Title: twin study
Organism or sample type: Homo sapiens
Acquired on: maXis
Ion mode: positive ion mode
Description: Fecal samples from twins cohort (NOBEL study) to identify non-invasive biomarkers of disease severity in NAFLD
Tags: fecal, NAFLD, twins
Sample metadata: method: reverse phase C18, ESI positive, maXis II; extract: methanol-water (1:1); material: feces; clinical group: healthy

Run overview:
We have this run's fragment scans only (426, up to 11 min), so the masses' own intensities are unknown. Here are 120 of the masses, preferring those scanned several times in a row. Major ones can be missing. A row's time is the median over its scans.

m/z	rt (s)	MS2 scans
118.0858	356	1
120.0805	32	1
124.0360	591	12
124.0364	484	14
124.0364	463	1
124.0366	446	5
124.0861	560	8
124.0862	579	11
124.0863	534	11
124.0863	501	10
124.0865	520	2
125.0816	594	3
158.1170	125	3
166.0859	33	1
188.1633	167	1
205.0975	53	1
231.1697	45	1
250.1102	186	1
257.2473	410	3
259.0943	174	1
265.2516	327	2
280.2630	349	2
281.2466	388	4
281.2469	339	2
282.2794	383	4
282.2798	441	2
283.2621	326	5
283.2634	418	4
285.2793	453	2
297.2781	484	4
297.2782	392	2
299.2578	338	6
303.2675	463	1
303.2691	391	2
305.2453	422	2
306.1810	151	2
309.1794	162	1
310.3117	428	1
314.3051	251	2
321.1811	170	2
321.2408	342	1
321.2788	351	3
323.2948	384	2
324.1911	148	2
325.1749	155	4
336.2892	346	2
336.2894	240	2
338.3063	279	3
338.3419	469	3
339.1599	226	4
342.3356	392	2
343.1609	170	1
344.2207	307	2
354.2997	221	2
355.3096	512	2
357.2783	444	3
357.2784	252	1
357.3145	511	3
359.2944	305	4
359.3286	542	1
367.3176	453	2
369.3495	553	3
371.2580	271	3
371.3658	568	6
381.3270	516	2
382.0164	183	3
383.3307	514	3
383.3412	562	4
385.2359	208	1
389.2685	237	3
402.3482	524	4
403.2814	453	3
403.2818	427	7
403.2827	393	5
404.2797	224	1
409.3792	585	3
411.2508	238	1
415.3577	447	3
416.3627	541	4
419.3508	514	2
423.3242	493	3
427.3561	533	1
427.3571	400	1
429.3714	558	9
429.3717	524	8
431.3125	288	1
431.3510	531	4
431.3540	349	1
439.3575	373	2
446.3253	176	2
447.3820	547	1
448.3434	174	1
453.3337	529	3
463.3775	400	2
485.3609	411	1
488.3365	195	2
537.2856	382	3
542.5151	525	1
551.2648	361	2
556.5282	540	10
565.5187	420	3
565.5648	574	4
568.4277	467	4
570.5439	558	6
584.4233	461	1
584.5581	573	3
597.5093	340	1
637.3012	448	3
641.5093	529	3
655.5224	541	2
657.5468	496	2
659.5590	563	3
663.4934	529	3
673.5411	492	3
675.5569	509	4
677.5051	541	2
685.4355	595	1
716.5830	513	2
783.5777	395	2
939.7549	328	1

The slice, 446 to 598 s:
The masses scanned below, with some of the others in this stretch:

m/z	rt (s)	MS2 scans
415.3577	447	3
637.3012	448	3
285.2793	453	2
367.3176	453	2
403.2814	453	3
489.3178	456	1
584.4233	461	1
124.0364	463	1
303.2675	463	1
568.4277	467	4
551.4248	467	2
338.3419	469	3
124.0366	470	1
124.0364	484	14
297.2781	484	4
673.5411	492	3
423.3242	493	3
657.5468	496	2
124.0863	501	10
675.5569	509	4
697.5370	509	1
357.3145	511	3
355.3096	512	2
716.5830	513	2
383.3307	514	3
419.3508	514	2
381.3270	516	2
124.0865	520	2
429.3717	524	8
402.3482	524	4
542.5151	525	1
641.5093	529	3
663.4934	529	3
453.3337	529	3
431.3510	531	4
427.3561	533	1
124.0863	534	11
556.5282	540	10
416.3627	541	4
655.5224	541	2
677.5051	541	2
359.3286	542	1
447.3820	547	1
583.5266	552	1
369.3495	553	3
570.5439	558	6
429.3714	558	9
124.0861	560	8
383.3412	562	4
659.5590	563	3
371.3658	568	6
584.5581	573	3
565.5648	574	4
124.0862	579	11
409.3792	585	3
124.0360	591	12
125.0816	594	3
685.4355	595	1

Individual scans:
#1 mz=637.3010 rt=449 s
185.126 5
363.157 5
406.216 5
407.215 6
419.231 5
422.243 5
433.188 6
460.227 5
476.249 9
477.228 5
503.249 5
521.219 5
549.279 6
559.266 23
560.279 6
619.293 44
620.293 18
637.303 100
Best ion formula, uncertain: C37H41N4O6+.

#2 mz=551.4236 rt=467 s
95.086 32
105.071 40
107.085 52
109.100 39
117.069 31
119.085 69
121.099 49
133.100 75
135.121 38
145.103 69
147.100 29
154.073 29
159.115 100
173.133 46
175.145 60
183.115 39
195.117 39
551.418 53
Small ions: 173.133 C13H17+, 133.100 C10H13+, 119.085 C9H11+, 117.069 C9H9+, 107.085 C8H11+, 95.086 C7H11+.

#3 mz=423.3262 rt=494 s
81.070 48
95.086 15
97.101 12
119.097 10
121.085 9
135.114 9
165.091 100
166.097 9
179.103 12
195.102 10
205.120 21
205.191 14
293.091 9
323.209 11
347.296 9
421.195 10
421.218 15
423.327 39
Ion formula C29H43O2+; adduct and structure open. Confidence 0.98. Class: Prenol lipids.
Annotated peaks:
  423.327 = precursor
  205.120 = C13H17O2+
  165.091 = C10H13O2+
  97.101 = C7H13+
  95.086 = C7H11+
  81.070 = C6H9+

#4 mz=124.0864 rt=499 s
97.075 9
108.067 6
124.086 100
Ion formula C6H10N3+; adduct and structure open. Confidence 0.96.
Annotated peaks:
  124.086 = precursor
  108.067 = C6H8N2+•
  97.075 = C5H9N2+ loss of HCN
Ranked candidates for C6H9N3 [M+H]+:
  benzene-1,3,5-triamine, Nc1cc(N)cc(N)c1: 0.14
  benzene-1,2,4-triamine, Nc1ccc(N)c(N)c1: 0.09
  benzene-1,2,3-triamine, Nc1cccc(N)c1N: 0.04
  none of these: 0.73

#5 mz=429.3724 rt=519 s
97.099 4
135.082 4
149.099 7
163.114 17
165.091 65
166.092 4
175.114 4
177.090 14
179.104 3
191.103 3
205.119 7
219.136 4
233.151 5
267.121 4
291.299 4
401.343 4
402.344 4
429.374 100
Ion formula C29H49O2+; adduct and structure open. Confidence 0.99.
Annotated peaks:
  429.374 = precursor
  233.151 = C15H21O2+ loss of C14H28
  219.136 = C14H19O2+
  177.090 = C11H13O2+
  165.091 = C10H13O2+

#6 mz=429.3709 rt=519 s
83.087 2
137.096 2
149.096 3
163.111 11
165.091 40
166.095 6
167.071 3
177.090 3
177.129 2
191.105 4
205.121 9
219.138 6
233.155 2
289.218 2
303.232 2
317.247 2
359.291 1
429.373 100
Ion formula C29H49O2+; adduct and structure open. Confidence 0.99.
Annotated peaks:
  429.373 = precursor
  303.232 = C20H31O2+ loss of C9H18
  219.138 = C14H19O2+
  205.121 = C13H17O2+
  191.105 = C12H15O2+
  177.090 = C11H13O2+
  165.091 = C10H13O2+
  163.111 = C11H15O+
  149.096 = C10H13O+
  137.096 = C9H13O+
Ranked candidates for C29H48O2 [M+H]+:
  Cc1c(C)c2c(c(C)c1O)C=CC(C)(CCCC(C)CCCC(C)CCCC(C)C)O2: 0.27
  C=C(C)C(CCC(C)CCCC(C)C)CCC1(C)CCc2c(C)c(O)c(C)c(C)c2O1: 0.04
  none of these: 0.69

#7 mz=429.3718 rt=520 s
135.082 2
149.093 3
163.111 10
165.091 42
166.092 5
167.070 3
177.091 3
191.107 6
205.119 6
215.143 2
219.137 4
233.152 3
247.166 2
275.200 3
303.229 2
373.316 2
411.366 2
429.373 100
Ion formula C29H49O2+; adduct and structure open. Confidence 0.99.
Annotated peaks:
  429.373 = precursor
  275.200 = C18H27O2+ loss of C11H22
  233.152 = C15H21O2+ loss of C14H28
  219.137 = C14H19O2+
  215.143 = C15H19O+
  177.091 = C11H13O2+
  165.091 = C10H13O2+
  163.111 = C11H15O+
Ranked candidates:
  Cc1c(C)c2c(c(C)c1O)C=CC(C)(CCCC(C)CCCC(C)CCCC(C)C)O2 as [M+H]+: 0.12
  Tocopherylquinone, CC1=C(C)C(=O)C(CCC(C)(O)CCCC(C)CCCC(C)CCCC(C)C)=C(C)C1=O as [M+H-H2O]+: 0.09
  Cc1c(C)c2c(c(C)c1O)CCC(C)(CCCC(C)CCCC(C)CCCC(C)(C)O)O2 as [M+H-H2O]+: 0.04
  13-hydroxy-alpha-tocopherol, Cc1c(C)c2c(c(C)c1O)CCC(C)(CCCC(C)CCCC(C)CCCC(C)CO)O2 as [M+H-H2O]+: 0.03
  none of these: 0.72

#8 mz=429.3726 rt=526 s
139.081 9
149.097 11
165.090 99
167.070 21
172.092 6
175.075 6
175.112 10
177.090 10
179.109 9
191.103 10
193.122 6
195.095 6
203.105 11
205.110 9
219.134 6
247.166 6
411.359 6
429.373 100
Ion formula C29H49O2+; adduct and structure open. Confidence 0.99.
Annotated peaks:
  429.373 = precursor
  411.359 = C29H47O+ loss of H2O
  203.105 = C13H15O2+
  193.122 = C12H17O2+
  177.090 = C11H13O2+
  175.112 = C12H15O+
  175.075 = C11H11O2+
  165.090 = C10H13O2+

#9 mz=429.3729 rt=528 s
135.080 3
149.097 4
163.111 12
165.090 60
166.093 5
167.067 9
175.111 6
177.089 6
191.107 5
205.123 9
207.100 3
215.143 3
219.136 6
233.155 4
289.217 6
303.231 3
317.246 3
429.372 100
Ion formula C29H49O2+; adduct and structure open. Confidence 0.99. Class: Prenol lipids.
Annotated peaks:
  429.372 = precursor
  317.246 = C21H33O2+ loss of C8H16
  303.231 = C20H31O2+ loss of C9H18
  289.217 = C19H29O2+ loss of C10H20
  215.143 = C15H19O+
  191.107 = C12H15O2+
  177.089 = C11H13O2+
  175.111 = C12H15O+
  165.090 = C10H13O2+
  163.111 = C11H15O+
  135.080 = C9H11O+
Ranked candidates:
  Cc1c(C)c2c(c(C)c1O)C=CC(C)(CCCC(C)CCCC(C)CCCC(C)C)O2 as [M+H]+: 0.12
  Tocopherylquinone, CC1=C(C)C(=O)C(CCC(C)(O)CCCC(C)CCCC(C)CCCC(C)C)=C(C)C1=O as [M+H-H2O]+: 0.09
  Cc1c(C)c2c(c(C)c1O)CCC(C)(CCCC(C)CCCC(C)CCCC(C)(C)O)O2 as [M+H-H2O]+: 0.04
  13-hydroxy-alpha-tocopherol, Cc1c(C)c2c(c(C)c1O)CCC(C)(CCCC(C)CCCC(C)CCCC(C)CO)O2 as [M+H-H2O]+: 0.03
  none of these: 0.72

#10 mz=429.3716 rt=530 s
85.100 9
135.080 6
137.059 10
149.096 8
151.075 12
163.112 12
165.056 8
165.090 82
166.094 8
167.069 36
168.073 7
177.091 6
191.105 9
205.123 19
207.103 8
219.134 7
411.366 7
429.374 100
Ion formula C29H49O2+; adduct and structure open. Confidence 0.98.
Annotated peaks:
  429.374 = precursor
  205.123 = C13H17O2+
  191.105 = C12H15O2+
  177.091 = C11H13O2+
  165.090 = C10H13O2+
  151.075 = C9H11O2+
  149.096 = C10H13O+
  137.059 = C8H9O2+
  135.080 = C9H11O+

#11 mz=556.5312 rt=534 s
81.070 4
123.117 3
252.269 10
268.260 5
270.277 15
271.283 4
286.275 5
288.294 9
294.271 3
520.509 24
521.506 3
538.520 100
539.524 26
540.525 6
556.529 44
C34H70NO4+; most likely C34H69NO4 as [M+H]+. No structure assigned. Confidence 0.96.
Annotated peaks:
  556.529 = precursor
  538.520 = C34H68NO3+ loss of H2O
  520.509 = C34H66NO2+ loss of 2 H2O
  286.275 = C17H36NO2+
  270.277 = C17H36NO+
  252.269 = C17H34N+
  81.070 = C6H9+

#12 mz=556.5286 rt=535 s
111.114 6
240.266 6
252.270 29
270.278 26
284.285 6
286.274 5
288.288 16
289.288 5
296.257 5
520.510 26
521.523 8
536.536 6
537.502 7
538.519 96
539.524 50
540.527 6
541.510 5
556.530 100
C34H70NO4+; most likely C34H69NO4 as [M+H]+. No structure assigned. Confidence 0.93.
Annotated peaks:
  556.530 = precursor
  538.519 = C34H68NO3+ loss of H2O
  520.510 = C34H66NO2+ loss of 2 H2O
  296.257 = C18H34NO2+
  288.288 = C17H38NO2+
  286.274 = C17H36NO2+
  270.278 = C17H36NO+
  240.266 = C16H34N+

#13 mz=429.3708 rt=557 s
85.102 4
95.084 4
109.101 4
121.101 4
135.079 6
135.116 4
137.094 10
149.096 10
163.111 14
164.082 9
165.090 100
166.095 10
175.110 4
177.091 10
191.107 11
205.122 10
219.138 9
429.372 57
Ion formula C29H49O2+; adduct and structure open. Confidence 0.98. Class: Prenol lipids.
Annotated peaks:
  429.372 = precursor
  219.138 = C14H19O2+
  205.122 = C13H17O2+
  191.107 = C12H15O2+
  177.091 = C11H13O2+
  175.110 = C12H15O+
  165.090 = C10H13O2+
  163.111 = C11H15O+
  149.096 = C10H13O+
  135.116 = C10H15+
  135.079 = C9H11O+
Ranked candidates for C29H48O2 [M+H]+:
  Cc1c(C)c2c(c(C)c1O)CCC(C)(C=CCC(C)CCCC(C)CCCC(C)C)O2: 0.26
  none of these: 0.74

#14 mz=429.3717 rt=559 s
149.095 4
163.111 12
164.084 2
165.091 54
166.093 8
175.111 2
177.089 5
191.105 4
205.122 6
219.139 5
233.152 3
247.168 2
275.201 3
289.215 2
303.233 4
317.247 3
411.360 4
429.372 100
Ion formula C29H49O2+; adduct and structure open. Confidence 0.96.
Annotated peaks:
  429.372 = precursor
  411.360 = C29H47O+ loss of H2O
  317.247 = C21H33O2+ loss of C8H16
  289.215 = C19H29O2+ loss of C10H20
  275.201 = C18H27O2+ loss of C11H22
  233.152 = C15H21O2+ loss of C14H28
  205.122 = C13H17O2+
  191.105 = C12H15O2+
  177.089 = C11H13O2+
  175.111 = C12H15O+
  165.091 = C10H13O2+
  163.111 = C11H15O+
  149.095 = C10H13O+

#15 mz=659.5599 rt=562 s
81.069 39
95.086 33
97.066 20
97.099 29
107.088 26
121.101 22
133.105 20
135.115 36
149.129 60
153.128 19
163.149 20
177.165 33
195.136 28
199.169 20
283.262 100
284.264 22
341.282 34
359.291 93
Best ion formula, uncertain: C42H75O5+. This scan alone may not settle the call.

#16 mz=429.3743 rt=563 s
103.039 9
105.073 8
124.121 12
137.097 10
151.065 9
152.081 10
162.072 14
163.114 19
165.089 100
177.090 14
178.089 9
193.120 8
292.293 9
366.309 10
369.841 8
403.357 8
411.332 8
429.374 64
Best ion formula, uncertain: C29H49O2+. This scan alone may not settle the call. Confidence 0.89.
Annotated peaks:
  429.374 = precursor
  403.357 = C27H47O2+ loss of C2H2
  177.090 = C11H13O2+
  165.089 = C10H13O2+

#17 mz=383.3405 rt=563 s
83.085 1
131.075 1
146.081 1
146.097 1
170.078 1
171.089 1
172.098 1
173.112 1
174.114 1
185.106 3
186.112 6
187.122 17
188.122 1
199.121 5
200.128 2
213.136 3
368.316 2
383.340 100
Best ion formula, uncertain: C26H43N2+. This scan alone may not settle the call. Confidence 0.71.
Annotated peaks:
  383.340 = precursor
  368.316 = C25H40N2+•
  199.121 = C13H15N2+ loss of C13H28
  187.122 = C12H15N2+ loss of C14H28
  185.106 = C12H13N2+ loss of C14H30
  146.097 = C10H12N+

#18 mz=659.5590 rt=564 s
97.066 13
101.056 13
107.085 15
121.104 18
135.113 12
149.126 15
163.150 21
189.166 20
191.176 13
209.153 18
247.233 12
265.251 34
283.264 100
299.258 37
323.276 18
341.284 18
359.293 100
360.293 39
Best ion formula, uncertain: C42H75O5+. This scan alone may not settle the call.

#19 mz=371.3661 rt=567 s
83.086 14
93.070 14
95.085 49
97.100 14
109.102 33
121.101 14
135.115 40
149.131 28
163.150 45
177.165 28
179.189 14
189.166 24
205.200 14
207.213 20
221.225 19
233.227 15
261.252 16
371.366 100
Best ion formula, uncertain: C27H47+.

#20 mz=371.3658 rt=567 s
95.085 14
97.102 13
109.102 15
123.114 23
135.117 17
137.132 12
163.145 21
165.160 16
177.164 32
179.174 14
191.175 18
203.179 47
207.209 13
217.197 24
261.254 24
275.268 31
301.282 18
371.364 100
Ion formula C27H47+; adduct and structure open.

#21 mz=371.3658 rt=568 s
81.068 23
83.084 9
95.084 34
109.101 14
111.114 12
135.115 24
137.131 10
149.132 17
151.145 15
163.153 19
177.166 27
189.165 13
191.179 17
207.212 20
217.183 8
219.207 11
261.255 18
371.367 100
Ion formula C27H47+; adduct and structure open. This scan alone may not settle the call.

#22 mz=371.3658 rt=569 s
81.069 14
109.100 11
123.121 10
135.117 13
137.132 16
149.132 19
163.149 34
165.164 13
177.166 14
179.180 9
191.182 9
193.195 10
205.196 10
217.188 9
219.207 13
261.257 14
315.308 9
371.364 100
Best ion formula, uncertain: C27H47+.

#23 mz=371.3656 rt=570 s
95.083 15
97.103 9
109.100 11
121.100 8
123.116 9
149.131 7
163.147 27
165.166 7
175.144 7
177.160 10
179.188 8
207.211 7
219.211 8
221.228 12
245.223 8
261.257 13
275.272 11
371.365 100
Best ion formula, uncertain: C27H47+.

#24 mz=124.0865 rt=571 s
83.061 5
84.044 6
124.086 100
Ion formula C6H10N3+; adduct and structure open. This scan alone may not settle the call.

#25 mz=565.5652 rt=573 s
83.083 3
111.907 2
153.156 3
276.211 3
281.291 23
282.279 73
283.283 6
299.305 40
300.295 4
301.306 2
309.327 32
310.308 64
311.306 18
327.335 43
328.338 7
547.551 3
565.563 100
Likely N-[2-(hexadecanoylamino)ethyl]octadecanamide, CCCCCCCCCCCCCCCCCC(=O)NCCNC(=O)CCCCCCCCCCCCCCC or a close isomer (C36H72N2O2, [M+H]+). Confidence 0.72.
Annotated peaks:
  565.563 = precursor
  327.335 = C20H43N2O+
  311.306 = C19H39N2O+
  310.308 = C20H40NO+
  309.327 = C20H41N2+
  299.305 = C18H39N2O+
  282.279 = C18H36NO+

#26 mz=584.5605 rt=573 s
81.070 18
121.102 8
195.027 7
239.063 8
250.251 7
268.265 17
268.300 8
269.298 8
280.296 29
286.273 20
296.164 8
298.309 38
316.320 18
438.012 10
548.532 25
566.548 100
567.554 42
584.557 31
C36H74NO4+; most likely C36H73NO4 as [M+H]+. No structure assigned. Confidence 0.93.
Annotated peaks:
  584.557 = precursor
  566.548 = C36H72NO3+ loss of H2O
  316.320 = C19H42NO2+
  298.309 = C19H40NO+
  286.273 = C17H36NO2+
  268.300 = C18H38N+
  250.251 = C17H32N+
  81.070 = C6H9+

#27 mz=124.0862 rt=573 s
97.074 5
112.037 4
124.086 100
Ion formula C6H10N3+; adduct and structure open. This scan alone may not settle the call.

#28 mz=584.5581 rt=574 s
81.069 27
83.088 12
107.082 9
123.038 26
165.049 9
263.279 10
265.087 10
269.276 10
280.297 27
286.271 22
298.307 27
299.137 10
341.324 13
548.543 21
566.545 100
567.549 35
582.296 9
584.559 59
C36H74NO4+; most likely C36H73NO4 as [M+H]+. No structure assigned.

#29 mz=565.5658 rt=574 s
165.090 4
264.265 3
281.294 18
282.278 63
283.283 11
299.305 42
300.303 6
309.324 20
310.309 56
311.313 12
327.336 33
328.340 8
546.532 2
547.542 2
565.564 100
Likely N-[2-(hexadecanoylamino)ethyl]octadecanamide, CCCCCCCCCCCCCCCCCC(=O)NCCNC(=O)CCCCCCCCCCCCCCC or a close isomer (C36H72N2O2, [M+H]+). Confidence 0.72.
Annotated peaks:
  565.564 = precursor
  327.336 = C20H43N2O+
  310.309 = C20H40NO+
  309.324 = C20H41N2+
  299.305 = C18H39N2O+
  282.278 = C18H36NO+
  281.294 = C18H37N2+
  165.090 = C10H13O2+

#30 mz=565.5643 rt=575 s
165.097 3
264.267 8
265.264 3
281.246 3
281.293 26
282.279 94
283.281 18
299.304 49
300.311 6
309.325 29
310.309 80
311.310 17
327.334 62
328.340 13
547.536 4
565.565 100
Likely N-[2-(hexadecanoylamino)ethyl]octadecanamide, CCCCCCCCCCCCCCCCCC(=O)NCCNC(=O)CCCCCCCCCCCCCCC or a close isomer (C36H72N2O2, [M+H]+). Confidence 0.72.
Annotated peaks:
  565.565 = precursor
  327.334 = C20H43N2O+
  310.309 = C20H40NO+
  309.325 = C20H41N2+
  299.304 = C18H39N2O+
  282.279 = C18H36NO+
  281.293 = C18H37N2+
  264.267 = C18H34N+

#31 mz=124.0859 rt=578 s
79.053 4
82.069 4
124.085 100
Ion formula C6H10N3+; adduct and structure open. This scan alone may not settle the call.

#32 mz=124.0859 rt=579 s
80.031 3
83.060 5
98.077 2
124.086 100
Ion formula C6H10N3+; adduct and structure open. This scan alone may not settle the call. Confidence 0.97.
Annotated peaks:
  124.086 = precursor
  83.060 = C4H7N2+ loss of C2H3N

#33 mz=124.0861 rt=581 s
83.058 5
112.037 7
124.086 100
Best ion formula, uncertain: C6H10N3+. This scan alone may not settle the call.

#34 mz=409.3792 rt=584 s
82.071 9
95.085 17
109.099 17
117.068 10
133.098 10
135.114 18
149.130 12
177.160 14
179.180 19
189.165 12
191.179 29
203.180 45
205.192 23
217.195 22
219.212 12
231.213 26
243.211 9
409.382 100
Possibly a dimer of the ion at 205.192. Small ions: 95.085 C7H11+.

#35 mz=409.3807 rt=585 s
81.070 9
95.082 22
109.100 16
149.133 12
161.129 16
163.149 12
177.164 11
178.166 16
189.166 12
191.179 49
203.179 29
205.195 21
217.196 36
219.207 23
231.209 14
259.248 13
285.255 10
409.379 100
Ranked ion formulas (unconfirmed): C30H49+, score 0.20. Small ions: 81.070 C6H9+.

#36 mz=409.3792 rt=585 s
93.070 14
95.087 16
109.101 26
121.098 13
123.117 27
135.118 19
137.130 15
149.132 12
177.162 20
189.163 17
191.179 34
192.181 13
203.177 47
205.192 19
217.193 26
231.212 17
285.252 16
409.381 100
Small ions: 149.132 C11H17+, 123.117 C9H15+, 109.101 C8H13+, 93.070 C7H9+.

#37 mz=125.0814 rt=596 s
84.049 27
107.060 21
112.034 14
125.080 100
Best ion formula, uncertain: C5H9N4+. This scan alone may not settle the call.

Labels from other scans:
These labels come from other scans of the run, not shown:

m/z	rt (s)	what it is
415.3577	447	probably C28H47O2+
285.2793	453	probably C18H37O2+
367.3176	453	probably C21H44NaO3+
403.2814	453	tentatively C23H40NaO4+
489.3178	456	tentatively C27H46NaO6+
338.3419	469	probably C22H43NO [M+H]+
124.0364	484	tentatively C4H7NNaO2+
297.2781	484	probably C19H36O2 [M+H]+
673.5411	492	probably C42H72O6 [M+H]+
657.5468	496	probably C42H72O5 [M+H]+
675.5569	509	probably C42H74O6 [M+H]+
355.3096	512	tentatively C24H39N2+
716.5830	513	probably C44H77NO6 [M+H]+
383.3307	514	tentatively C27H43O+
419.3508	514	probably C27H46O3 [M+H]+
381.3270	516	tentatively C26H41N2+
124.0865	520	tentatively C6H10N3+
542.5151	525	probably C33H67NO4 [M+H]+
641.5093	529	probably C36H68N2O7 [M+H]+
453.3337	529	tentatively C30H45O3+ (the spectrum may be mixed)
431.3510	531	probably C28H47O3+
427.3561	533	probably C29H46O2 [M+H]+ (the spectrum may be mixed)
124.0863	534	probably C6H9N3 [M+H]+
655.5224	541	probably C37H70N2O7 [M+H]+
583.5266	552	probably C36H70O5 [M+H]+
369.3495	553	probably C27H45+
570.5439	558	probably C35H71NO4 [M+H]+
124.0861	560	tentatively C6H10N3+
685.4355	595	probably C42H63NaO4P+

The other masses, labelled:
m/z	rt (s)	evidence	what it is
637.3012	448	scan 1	tentatively C37H41N4O6+
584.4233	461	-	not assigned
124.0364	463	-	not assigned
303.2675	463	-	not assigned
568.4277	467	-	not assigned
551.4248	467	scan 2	not assigned
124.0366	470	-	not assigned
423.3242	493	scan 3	C29H43O2+
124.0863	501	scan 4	C6H10N3+
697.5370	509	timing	probably [M+Na]+ of the molecule that gives 675.5569 (C42H74O6)
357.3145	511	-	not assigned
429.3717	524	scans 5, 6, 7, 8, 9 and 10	C29H49O2+
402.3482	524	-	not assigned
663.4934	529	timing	probably [M+Na]+ of the molecule that gives 641.5093 (C36H68N2O7)
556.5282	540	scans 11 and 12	probably C34H69NO4 [M+H]+
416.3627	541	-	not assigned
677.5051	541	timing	probably [M+Na]+ of the molecule that gives 655.5224 (C37H70N2O7)
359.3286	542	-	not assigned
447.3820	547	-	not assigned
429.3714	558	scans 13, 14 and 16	C29H49O2+
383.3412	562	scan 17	tentatively C26H43N2+
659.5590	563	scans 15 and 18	tentatively C42H75O5+
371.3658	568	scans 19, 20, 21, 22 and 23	tentatively C27H47+
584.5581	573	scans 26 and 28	probably C36H73NO4 [M+H]+
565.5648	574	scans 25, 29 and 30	likely N-[2-(hexadecanoylamino)ethyl]octadecanamide or an isomer, C36H72N2O2 [M+H]+, usually a lab contaminant
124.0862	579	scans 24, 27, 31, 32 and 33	probably C6H10N3+
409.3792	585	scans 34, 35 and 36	not assigned
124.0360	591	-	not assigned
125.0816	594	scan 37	tentatively C5H9N4+

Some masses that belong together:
- At 509 s, 2 masses probably come from one molecule, C42H74O6: 675.5569 [M+H]+ and 697.5370 [M+Na]+.
- At 529 s, 2 masses probably come from one molecule, C36H68N2O7: 641.5093 [M+H]+ and 663.4934 [M+Na]+.
- At 541 s, 2 masses probably come from one molecule, C37H70N2O7: 655.5224 [M+H]+ and 677.5051 [M+Na]+.